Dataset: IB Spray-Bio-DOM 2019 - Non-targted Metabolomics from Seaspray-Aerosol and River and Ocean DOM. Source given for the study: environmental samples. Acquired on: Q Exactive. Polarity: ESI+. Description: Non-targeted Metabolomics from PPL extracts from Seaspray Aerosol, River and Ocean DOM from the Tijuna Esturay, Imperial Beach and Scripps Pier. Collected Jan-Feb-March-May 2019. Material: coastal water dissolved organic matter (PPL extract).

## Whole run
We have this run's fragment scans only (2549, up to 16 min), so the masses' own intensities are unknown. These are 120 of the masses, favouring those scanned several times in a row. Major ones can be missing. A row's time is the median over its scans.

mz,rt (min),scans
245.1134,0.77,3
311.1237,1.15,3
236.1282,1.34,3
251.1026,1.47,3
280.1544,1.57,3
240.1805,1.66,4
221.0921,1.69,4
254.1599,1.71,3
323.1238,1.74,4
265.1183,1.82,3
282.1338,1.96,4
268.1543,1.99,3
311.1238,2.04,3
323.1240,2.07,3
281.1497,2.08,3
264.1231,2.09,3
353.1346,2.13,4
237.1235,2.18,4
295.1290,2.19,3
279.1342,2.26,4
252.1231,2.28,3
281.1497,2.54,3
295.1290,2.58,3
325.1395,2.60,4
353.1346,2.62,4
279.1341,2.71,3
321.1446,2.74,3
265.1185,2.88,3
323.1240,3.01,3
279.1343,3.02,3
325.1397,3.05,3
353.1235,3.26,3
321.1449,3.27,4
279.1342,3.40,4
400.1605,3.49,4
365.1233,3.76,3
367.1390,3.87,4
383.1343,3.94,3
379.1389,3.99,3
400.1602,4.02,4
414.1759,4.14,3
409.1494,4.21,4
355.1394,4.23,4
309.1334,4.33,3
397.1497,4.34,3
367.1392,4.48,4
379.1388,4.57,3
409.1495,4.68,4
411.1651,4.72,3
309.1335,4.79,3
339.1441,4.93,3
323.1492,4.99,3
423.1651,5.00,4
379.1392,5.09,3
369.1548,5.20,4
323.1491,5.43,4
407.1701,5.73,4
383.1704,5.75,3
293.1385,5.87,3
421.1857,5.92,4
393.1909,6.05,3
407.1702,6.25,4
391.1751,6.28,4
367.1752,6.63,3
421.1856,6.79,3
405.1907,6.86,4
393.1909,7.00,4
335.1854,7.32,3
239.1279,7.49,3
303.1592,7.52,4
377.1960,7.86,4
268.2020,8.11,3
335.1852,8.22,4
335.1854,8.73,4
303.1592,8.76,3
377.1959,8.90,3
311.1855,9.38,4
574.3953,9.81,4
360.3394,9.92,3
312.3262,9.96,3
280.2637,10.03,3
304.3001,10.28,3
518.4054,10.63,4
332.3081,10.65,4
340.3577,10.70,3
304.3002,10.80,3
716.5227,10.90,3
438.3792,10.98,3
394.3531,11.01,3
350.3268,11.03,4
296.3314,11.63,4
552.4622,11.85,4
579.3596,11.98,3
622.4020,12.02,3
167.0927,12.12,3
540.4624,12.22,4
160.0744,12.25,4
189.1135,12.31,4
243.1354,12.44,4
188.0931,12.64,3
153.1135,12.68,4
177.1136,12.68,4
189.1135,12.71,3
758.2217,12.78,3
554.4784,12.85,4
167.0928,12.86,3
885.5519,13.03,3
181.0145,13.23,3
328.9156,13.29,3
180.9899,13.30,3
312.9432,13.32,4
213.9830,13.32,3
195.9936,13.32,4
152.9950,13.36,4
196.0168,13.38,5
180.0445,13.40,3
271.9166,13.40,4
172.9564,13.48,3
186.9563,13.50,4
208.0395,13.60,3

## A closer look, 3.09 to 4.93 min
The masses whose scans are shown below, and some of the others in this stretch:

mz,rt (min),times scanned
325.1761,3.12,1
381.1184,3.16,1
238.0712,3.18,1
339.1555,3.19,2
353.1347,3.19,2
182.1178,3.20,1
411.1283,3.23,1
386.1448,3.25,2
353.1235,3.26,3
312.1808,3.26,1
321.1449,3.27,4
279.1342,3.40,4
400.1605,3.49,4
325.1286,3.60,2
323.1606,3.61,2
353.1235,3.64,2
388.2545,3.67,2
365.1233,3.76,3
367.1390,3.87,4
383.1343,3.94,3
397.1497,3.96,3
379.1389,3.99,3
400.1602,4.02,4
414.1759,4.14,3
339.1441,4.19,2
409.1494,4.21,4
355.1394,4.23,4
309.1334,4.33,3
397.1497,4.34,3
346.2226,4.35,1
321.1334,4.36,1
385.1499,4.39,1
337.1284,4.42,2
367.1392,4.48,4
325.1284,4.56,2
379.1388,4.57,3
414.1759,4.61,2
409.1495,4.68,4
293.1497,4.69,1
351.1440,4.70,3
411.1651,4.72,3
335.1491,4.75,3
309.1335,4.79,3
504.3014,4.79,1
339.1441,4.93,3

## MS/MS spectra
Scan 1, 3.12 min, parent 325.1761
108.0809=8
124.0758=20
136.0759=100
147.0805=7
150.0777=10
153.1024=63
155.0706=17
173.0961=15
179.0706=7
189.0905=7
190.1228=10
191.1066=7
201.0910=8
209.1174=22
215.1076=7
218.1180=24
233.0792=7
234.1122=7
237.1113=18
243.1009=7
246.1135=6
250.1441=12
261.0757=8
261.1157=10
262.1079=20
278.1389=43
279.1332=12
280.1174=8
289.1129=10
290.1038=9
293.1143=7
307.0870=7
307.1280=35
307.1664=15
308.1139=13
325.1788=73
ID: Formula candidates: C16H25N2O5+ 0.88. The first would be C16H24N2O5 as [M+H]+. If C16H25N2O5+: assigned product ions: 307.1664 C16H23N2O4+, 280.1174 C14H18NO5+, 279.1332 C14H19N2O4+, 278.1389 C15H20NO4+, 262.1079 C14H16NO4+, 250.1441 C14H20NO3+, 246.1135 C14H16NO3+, 243.1009 C15H15O3+, 234.1122 C13H16NO3+, 218.1180 C13H16NO2+, 215.1076 C14H15O2+, 209.1174 C12H17O3+, 201.0910 C13H13O2+, 191.1066 C12H15O2+, 190.1228 C12H16NO+, 189.0905 C12H13O2+, 179.0706 C10H11O3+, 173.0961 C12H13O+, 155.0706 C8H11O3+, 153.1024 C8H13N2O+, 147.0805 C10H11O+, 136.0759 C8H10NO+, 124.0758 C7H10NO+, 108.0809 C7H10N+. Mass differences fit H2O to 307.1664, C2H6O to 279.1332, C2H5NO2 to 250.1441.

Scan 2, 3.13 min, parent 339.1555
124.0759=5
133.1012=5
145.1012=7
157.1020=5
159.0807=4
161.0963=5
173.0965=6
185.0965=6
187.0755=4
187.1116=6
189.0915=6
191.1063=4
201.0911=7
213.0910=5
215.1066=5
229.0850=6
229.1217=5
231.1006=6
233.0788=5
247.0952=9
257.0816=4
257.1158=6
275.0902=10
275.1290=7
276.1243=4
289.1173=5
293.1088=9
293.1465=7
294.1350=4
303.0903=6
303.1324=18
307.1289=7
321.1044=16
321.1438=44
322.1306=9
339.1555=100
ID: The ion is C16H23N2O6+. A better scan would help confirm this.
Peak formulas, by exact mass:
- 339.1555 = precursor
- 321.1438 = C16H21N2O5+
- 307.1289 = C15H19N2O5+
- 257.0816 = C15H13O4+
- 229.1217 = C15H17O2+
- 215.1066 = C14H15O2+
- 213.0910 = C14H13O2+
- 201.0911 = C13H13O2+
- 191.1063 = C12H15O2+
- 189.0915 = C12H13O2+
- 187.1116 = C13H15O+
- 187.0755 = C12H11O2+
- 185.0965 = C13H13O+
- 173.0965 = C12H13O+
- 161.0963 = C11H13O+
- 159.0807 = C11H11O+
- 157.1020 = C12H13+
- 145.1012 = C11H13+
- 133.1012 = C10H13+
- 124.0759 = C7H10NO+
Structure candidates for C16H22N2O6 [M+H]+, most likely first:
- Pyriferine b, C=C1CCC(OC)C(=O)C1=C(O)C1(C)NC(=O)CCC(N)C(=O)O1 0.11
- not listed 0.89

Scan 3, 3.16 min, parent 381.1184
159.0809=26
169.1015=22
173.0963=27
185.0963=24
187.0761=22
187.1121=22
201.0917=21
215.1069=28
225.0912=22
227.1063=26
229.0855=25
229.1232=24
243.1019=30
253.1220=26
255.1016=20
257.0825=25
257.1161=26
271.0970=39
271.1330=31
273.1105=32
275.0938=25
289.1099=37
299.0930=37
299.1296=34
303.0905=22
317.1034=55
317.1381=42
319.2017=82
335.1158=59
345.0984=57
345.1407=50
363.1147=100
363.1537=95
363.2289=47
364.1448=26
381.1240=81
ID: Ion formula probably C18H21O9+. Another ion of the same compound would help confirm this.

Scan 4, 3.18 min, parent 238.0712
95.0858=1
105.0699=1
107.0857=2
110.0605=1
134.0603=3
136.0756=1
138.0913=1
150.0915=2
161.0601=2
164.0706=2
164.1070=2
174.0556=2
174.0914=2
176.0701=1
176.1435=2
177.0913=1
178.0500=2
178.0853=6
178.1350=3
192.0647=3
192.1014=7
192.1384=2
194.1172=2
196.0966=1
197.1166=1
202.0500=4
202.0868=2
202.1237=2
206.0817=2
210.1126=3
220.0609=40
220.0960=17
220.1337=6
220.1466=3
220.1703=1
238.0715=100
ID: Ion formula probably C11H12NO5+.
Peak formulas, by exact mass:
- 238.0715 = precursor
- 220.0609 = C11H10NO4+
- 202.0500 = C11H8NO3+
- 178.0500 = C9H8NO3+
- 164.0706 = C9H10NO2+
- 150.0915 = C9H12NO+
- 134.0603 = C8H8NO+
- 107.0857 = C8H11+

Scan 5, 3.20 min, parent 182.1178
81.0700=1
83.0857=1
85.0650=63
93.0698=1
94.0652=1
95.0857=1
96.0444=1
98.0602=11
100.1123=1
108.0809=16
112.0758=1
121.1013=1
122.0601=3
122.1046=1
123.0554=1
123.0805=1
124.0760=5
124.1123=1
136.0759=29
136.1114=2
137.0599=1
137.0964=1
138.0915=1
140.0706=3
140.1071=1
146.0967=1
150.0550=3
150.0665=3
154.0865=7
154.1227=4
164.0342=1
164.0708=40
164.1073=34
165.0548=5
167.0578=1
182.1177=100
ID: Ion C10H16NO2+, likely [M+H]+ of C10H15NO2; structure open.
Peak formulas, by exact mass:
- 182.1177 = precursor
- 164.1073 = C10H14NO+
- 154.1227 = C9H16NO+
- 154.0865 = C8H12NO2+
- 140.0706 = C7H10NO2+
- 136.0759 = C8H10NO+
- 124.0760 = C7H10NO+
- 122.0601 = C7H8NO+
- 108.0809 = C7H10N+
- 98.0602 = C5H8NO+
- 85.0650 = C5H9O+

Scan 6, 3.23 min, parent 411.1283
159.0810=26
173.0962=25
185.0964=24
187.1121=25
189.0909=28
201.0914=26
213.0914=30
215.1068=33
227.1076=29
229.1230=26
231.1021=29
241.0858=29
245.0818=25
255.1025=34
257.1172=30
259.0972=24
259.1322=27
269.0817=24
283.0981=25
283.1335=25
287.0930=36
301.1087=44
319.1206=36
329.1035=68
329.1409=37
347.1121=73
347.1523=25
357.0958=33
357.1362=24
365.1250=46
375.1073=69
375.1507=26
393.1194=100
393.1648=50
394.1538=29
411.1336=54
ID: Ion C19H23O10+, likely [M+H]+ of C19H22O10; structure open.
Peak formulas, by exact mass:
- 411.1336 = precursor
- 393.1194 = C19H21O9+
- 375.1073 = C19H19O8+
- 347.1121 = C18H19O7+
- 269.0817 = C16H13O4+
- 259.1322 = C16H19O3+
- 259.0972 = C15H15O4+
- 257.1172 = C16H17O3+
- 255.1025 = C16H15O3+
- 245.0818 = C14H13O4+
- 241.0858 = C15H13O3+
- 231.1021 = C14H15O3+
- 229.1230 = C15H17O2+
- 227.1076 = C15H15O2+
- 215.1068 = C14H15O2+
- 213.0914 = C14H13O2+
- 201.0914 = C13H13O2+
- 189.0909 = C12H13O2+
- 187.1121 = C13H15O+
- 185.0964 = C13H13O+
- 173.0962 = C12H13O+
- 159.0810 = C11H11O+

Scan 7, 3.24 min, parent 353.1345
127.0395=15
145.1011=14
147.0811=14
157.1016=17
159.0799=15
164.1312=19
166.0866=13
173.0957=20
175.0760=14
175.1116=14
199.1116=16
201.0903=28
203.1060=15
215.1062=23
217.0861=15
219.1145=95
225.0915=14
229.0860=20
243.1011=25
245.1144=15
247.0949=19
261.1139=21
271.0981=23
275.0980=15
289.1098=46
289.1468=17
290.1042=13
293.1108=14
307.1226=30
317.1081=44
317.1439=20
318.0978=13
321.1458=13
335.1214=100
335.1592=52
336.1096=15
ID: Ion formula probably C16H21N2O7+. The call may need more than this one scan.

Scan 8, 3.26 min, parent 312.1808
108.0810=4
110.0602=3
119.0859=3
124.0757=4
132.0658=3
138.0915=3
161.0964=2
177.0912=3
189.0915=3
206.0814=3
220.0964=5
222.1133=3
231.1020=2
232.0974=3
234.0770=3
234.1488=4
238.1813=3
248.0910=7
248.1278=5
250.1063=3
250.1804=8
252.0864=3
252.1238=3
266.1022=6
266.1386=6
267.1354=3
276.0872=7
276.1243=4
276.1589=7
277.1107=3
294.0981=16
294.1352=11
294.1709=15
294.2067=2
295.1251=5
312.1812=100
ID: Ion formula probably C16H26NO5+.
Peak formulas, by exact mass:
- 312.1812 = precursor
- 294.1709 = C16H24NO4+
- 276.1589 = C16H22NO3+
- 266.1386 = C14H20NO4+
- 252.1238 = C13H18NO4+
- 250.1804 = C15H24NO2+
- 248.1278 = C14H18NO3+
- 238.1813 = C14H24NO2+
- 234.1488 = C14H20NO2+
- 232.0974 = C13H14NO3+
- 231.1020 = C14H15O3+
- 222.1133 = C12H16NO3+
- 177.0912 = C11H13O2+
- 161.0964 = C11H13O+
- 138.0915 = C8H12NO+
- 132.0658 = C5H10NO3+
- 124.0757 = C7H10NO+
- 119.0859 = C9H11+
- 110.0602 = C6H8NO+
- 108.0810 = C7H10N+

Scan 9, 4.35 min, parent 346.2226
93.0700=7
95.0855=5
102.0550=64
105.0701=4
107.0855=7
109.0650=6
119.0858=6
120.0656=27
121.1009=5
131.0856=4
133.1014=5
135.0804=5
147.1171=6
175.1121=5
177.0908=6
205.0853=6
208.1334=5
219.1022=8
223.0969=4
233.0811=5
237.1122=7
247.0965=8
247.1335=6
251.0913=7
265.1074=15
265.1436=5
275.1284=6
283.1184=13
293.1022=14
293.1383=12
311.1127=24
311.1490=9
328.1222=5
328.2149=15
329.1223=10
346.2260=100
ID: Small ions: 135.0804 C9H11O+, 133.1014 C10H13+, 131.0856 C10H11+, 121.1009 C9H13+, 120.0656 C4H10NO3+, 119.0858 C9H11+, 109.0650 C7H9O+, 107.0855 C8H11+, 105.0701 C8H9+, 102.0550 C4H8NO2+, 95.0855 C7H11+, 93.0700 C7H9+.

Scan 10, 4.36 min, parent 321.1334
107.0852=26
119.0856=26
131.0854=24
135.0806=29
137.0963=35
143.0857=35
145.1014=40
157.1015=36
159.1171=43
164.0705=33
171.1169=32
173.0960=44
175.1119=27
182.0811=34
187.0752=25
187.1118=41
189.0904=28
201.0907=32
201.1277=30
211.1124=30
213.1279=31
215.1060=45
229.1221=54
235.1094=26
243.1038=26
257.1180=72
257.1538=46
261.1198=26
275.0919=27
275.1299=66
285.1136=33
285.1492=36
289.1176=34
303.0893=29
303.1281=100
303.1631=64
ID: Mass differences fit 2 H2O to 285.1136, CH2O2 + H2O to 257.1180, C5H8O4 to 189.0904, C6H8O6 to 145.1014. Small ions: 171.1169 C13H15+, 159.1171 C12H15+, 157.1015 C12H13+, 145.1014 C11H13+, 143.0857 C11H11+, 137.0963 C9H13O+, 135.0806 C9H11O+, 131.0854 C10H11+, 119.0856 C9H11+, 107.0852 C8H11+.

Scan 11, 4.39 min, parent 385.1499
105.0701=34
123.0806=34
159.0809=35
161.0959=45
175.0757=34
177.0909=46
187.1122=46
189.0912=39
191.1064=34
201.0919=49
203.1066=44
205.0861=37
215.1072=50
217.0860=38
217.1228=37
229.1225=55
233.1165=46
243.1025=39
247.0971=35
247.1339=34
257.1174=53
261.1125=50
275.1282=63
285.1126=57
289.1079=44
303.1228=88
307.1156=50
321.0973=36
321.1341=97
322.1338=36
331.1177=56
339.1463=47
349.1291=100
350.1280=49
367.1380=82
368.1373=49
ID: Ion C18H25O9+, likely [M+H]+ of C18H24O9; structure open.
Peak formulas, by exact mass:
- 367.1380 = C18H23O8+
- 349.1291 = C18H21O7+
- 331.1177 = C18H19O6+
- 321.1341 = C17H21O6+
- 321.0973 = C16H17O7+
- 303.1228 = C17H19O5+
- 289.1079 = C16H17O5+
- 285.1126 = C17H17O4+
- 275.1282 = C16H19O4+
- 261.1125 = C15H17O4+
- 257.1174 = C16H17O3+
- 247.1339 = C15H19O3+
- 247.0971 = C14H15O4+
- 243.1025 = C15H15O3+
- 233.1165 = C14H17O3+
- 229.1225 = C15H17O2+
- 217.1228 = C14H17O2+
- 217.0860 = C13H13O3+
- 215.1072 = C14H15O2+
- 205.0861 = C12H13O3+
- 203.1066 = C13H15O2+
- 201.0919 = C13H13O2+
- 191.1064 = C12H15O2+
- 189.0912 = C12H13O2+
- 187.1122 = C13H15O+
- 177.0909 = C11H13O2+
- 175.0757 = C11H11O2+
- 161.0959 = C11H13O+
- 159.0809 = C11H11O+
- 123.0806 = C8H11O+
- 105.0701 = C8H9+

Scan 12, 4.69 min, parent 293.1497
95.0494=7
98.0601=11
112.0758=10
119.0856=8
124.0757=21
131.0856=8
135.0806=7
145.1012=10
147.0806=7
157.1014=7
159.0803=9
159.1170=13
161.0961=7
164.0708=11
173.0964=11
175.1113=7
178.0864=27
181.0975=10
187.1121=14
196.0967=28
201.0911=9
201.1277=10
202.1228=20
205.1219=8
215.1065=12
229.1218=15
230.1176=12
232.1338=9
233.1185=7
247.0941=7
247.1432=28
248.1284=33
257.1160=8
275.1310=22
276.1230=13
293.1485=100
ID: The ion is C15H21N2O4+. A better scan would help confirm this.
Peak formulas, by exact mass:
- 293.1485 = precursor
- 276.1230 = C15H18NO4+
- 248.1284 = C14H18NO3+
- 232.1338 = C14H18NO2+
- 230.1176 = C14H16NO2+
- 215.1065 = C14H15O2+
- 205.1219 = C13H17O2+
- 202.1228 = C13H16NO+
- 201.1277 = C14H17O+
- 201.0911 = C13H13O2+
- 196.0967 = C10H14NO3+
- 187.1121 = C13H15O+
- 181.0975 = C9H13N2O2+
- 178.0864 = C10H12NO2+
- 175.1113 = C12H15O+
- 173.0964 = C12H13O+
- 164.0708 = C9H10NO2+
- 161.0961 = C11H13O+
- 159.1170 = C12H15+
- 159.0803 = C11H11O+
- 157.1014 = C12H13+
- 147.0806 = C10H11O+
- 145.1012 = C11H13+
- 135.0806 = C9H11O+
- 131.0856 = C10H11+
- 124.0757 = C7H10NO+
- 119.0856 = C9H11+
- 112.0758 = C6H10NO+
- 98.0601 = C5H8NO+
- 95.0494 = C6H7O+

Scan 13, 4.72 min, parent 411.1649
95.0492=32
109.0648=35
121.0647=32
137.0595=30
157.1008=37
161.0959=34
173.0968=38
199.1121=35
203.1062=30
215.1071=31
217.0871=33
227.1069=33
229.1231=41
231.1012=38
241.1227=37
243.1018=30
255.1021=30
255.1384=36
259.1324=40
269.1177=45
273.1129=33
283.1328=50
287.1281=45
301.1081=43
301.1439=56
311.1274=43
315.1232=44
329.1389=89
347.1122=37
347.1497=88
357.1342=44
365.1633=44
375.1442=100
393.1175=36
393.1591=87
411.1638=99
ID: Tentatively Bruceine D, CC1=CC(=O)C(O)C2(C)C1CC1OC(=O)C(O)C3(O)C4(C)OCC13C2C(O)C4O or a related isomer (C20H26O9, [M+H]+).
Peak formulas, by exact mass:
- 411.1638 = precursor
- 375.1442 = C20H23O7+
- 357.1342 = C20H21O6+
- 347.1497 = C19H23O6+
- 347.1122 = C18H19O7+
- 329.1389 = C19H21O5+
- 315.1232 = C18H19O5+
- 311.1274 = C19H19O4+
- 301.1439 = C18H21O4+
- 301.1081 = C17H17O5+
- 287.1281 = C17H19O4+
- 283.1328 = C18H19O3+
- 273.1129 = C16H17O4+
- 269.1177 = C17H17O3+
- 259.1324 = C16H19O3+
- 255.1384 = C17H19O2+
- 243.1018 = C15H15O3+
- 241.1227 = C16H17O2+
- 231.1012 = C14H15O3+
- 229.1231 = C15H17O2+
- 227.1069 = C15H15O2+
- 217.0871 = C13H13O3+
- 215.1071 = C14H15O2+
- 203.1062 = C13H15O2+
- 199.1121 = C14H15O+
- 173.0968 = C12H13O+
- 161.0959 = C11H13O+
- 157.1008 = C12H13+
- 137.0595 = C8H9O2+
- 121.0647 = C8H9O+
- 109.0648 = C7H9O+
- 95.0492 = C6H7O+

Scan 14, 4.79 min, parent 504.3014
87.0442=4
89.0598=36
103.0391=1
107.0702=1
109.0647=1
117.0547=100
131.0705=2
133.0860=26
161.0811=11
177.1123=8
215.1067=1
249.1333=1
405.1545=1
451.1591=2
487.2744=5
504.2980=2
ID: [M+NH4]+ of C21H42O12, probably COC(=O)COCCOCCOCCOCCOCCOCCOCCOCCOCCO. Likely class: Carboxylic acids and derivatives.
Peak formulas, by exact mass:
- 504.2980 = precursor
- 487.2744 = C21H43O12+
- 177.1123 = C8H17O4+
- 161.0811 = C7H13O4+
- 133.0860 = C6H13O3+
- 117.0547 = C5H9O3+
- 89.0598 = C4H9O2+
Structure candidates for C21H42O12 [M+NH4]+, most likely first:
- COC(=O)COCCOCCOCCOCCOCCOCCOCCOCCOCCO 0.79
- not listed 0.21

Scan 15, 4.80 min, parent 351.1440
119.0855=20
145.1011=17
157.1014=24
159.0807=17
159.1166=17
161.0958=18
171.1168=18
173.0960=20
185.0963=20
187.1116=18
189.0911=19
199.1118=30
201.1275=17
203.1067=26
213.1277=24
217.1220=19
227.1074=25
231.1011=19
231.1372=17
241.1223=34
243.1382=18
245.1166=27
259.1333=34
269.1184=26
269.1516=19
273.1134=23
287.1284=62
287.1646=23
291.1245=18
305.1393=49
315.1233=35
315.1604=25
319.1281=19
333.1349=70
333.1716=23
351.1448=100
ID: Ion C18H23O7+, likely [M+H]+ of C18H22O7; structure open.
Peak formulas, by exact mass:
- 351.1448 = precursor
- 315.1233 = C18H19O5+
- 305.1393 = C17H21O5+
- 287.1284 = C17H19O4+
- 269.1184 = C17H17O3+
- 259.1333 = C16H19O3+
- 245.1166 = C15H17O3+
- 243.1382 = C16H19O2+
- 241.1223 = C16H17O2+
- 231.1011 = C14H15O3+
- 227.1074 = C15H15O2+
- 217.1220 = C14H17O2+
- 213.1277 = C15H17O+
- 203.1067 = C13H15O2+
- 201.1275 = C14H17O+
- 199.1118 = C14H15O+
- 189.0911 = C12H13O2+
- 187.1116 = C13H15O+
- 185.0963 = C13H13O+
- 173.0960 = C12H13O+
- 171.1168 = C13H15+
- 161.0958 = C11H13O+
- 159.1166 = C12H15+
- 159.0807 = C11H11O+
- 157.1014 = C12H13+
- 145.1011 = C11H13+
- 119.0855 = C9H11+

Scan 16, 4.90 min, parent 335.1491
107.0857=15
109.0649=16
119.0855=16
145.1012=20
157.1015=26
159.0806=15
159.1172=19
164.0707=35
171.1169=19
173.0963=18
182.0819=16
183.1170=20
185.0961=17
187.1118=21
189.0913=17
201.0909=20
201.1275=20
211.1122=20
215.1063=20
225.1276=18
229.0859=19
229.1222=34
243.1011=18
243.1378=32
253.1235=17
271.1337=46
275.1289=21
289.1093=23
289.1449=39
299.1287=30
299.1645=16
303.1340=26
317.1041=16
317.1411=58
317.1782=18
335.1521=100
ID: Mass differences fit 2 H2O to 299.1287, CH2O2 to 289.1449, C2H4O2 to 275.1289, CH2O2 + H2O to 271.1337. Small ions: 171.1169 C13H15+, 159.1172 C12H15+, 157.1015 C12H13+, 145.1012 C11H13+, 119.0855 C9H11+, 109.0649 C7H9O+, 107.0857 C8H11+.

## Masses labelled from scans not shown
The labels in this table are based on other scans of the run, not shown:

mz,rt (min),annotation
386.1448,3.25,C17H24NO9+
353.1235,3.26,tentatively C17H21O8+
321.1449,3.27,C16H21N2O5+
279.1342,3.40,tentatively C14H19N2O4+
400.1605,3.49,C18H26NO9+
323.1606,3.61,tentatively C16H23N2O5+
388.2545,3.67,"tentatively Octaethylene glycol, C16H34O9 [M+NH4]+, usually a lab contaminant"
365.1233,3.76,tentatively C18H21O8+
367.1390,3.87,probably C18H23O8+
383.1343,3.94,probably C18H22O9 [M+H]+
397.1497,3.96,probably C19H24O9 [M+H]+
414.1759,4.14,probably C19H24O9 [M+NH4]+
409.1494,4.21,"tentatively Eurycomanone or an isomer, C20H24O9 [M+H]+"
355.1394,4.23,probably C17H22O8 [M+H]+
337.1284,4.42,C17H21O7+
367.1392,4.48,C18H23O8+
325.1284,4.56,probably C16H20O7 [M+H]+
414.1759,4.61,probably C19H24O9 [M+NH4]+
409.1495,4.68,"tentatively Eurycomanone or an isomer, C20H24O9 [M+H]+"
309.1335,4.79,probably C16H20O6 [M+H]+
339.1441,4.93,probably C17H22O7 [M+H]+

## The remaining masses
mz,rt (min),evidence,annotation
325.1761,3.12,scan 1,no label
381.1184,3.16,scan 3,tentatively C18H21O9+
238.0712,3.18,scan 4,tentatively C11H12NO5+
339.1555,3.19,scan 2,probably C16H23N2O6+
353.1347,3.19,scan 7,tentatively C16H21N2O7+
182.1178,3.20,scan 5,probably C10H15NO2 [M+H]+
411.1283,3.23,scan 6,probably C19H22O10 [M+H]+
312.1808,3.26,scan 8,tentatively C16H26NO5+
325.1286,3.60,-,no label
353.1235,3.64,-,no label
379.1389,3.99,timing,probably [M+H-H2O]+ of the molecule that gives 397.1497 (C19H24O9)
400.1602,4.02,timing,probably [M+NH4]+ of the molecule that gives 383.1343 (C18H22O9)
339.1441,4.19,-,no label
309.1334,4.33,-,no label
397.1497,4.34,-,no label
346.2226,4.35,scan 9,no label
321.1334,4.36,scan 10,no label
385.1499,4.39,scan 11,probably C18H24O9 [M+H]+
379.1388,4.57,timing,probably [M+H-H2O]+ of the molecule that gives 414.1759 (C19H24O9)
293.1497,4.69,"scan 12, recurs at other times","probably C15H21N2O4+ (perhaps background, or a peak's tail)"
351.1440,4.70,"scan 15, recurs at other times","probably C18H22O7 [M+H]+ (perhaps background, or a peak's tail)"
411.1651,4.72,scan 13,"tentatively Bruceine D or an isomer, C20H26O9 [M+H]+"
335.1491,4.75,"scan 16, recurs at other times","no label (perhaps background, or a peak's tail)"
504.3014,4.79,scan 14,"likely COC(=O)COCCOCCOCCOCCOCCOCCOCCOCCOCCO, C21H42O12 [M+NH4]+, usually a lab contaminant"

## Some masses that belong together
- At 3.94 min, 2 masses probably come from one molecule, C18H22O9: 383.1343 [M+H]+ and 400.1602 [M+NH4]+.
- At 3.96 min, 2 masses probably come from one molecule, C19H24O9: 397.1497 [M+H]+ and 379.1389 [M+H-H2O]+.
- At 4.61 min, 2 masses probably come from one molecule, C19H24O9: 414.1759 [M+NH4]+ and 379.1388 [M+H-H2O]+.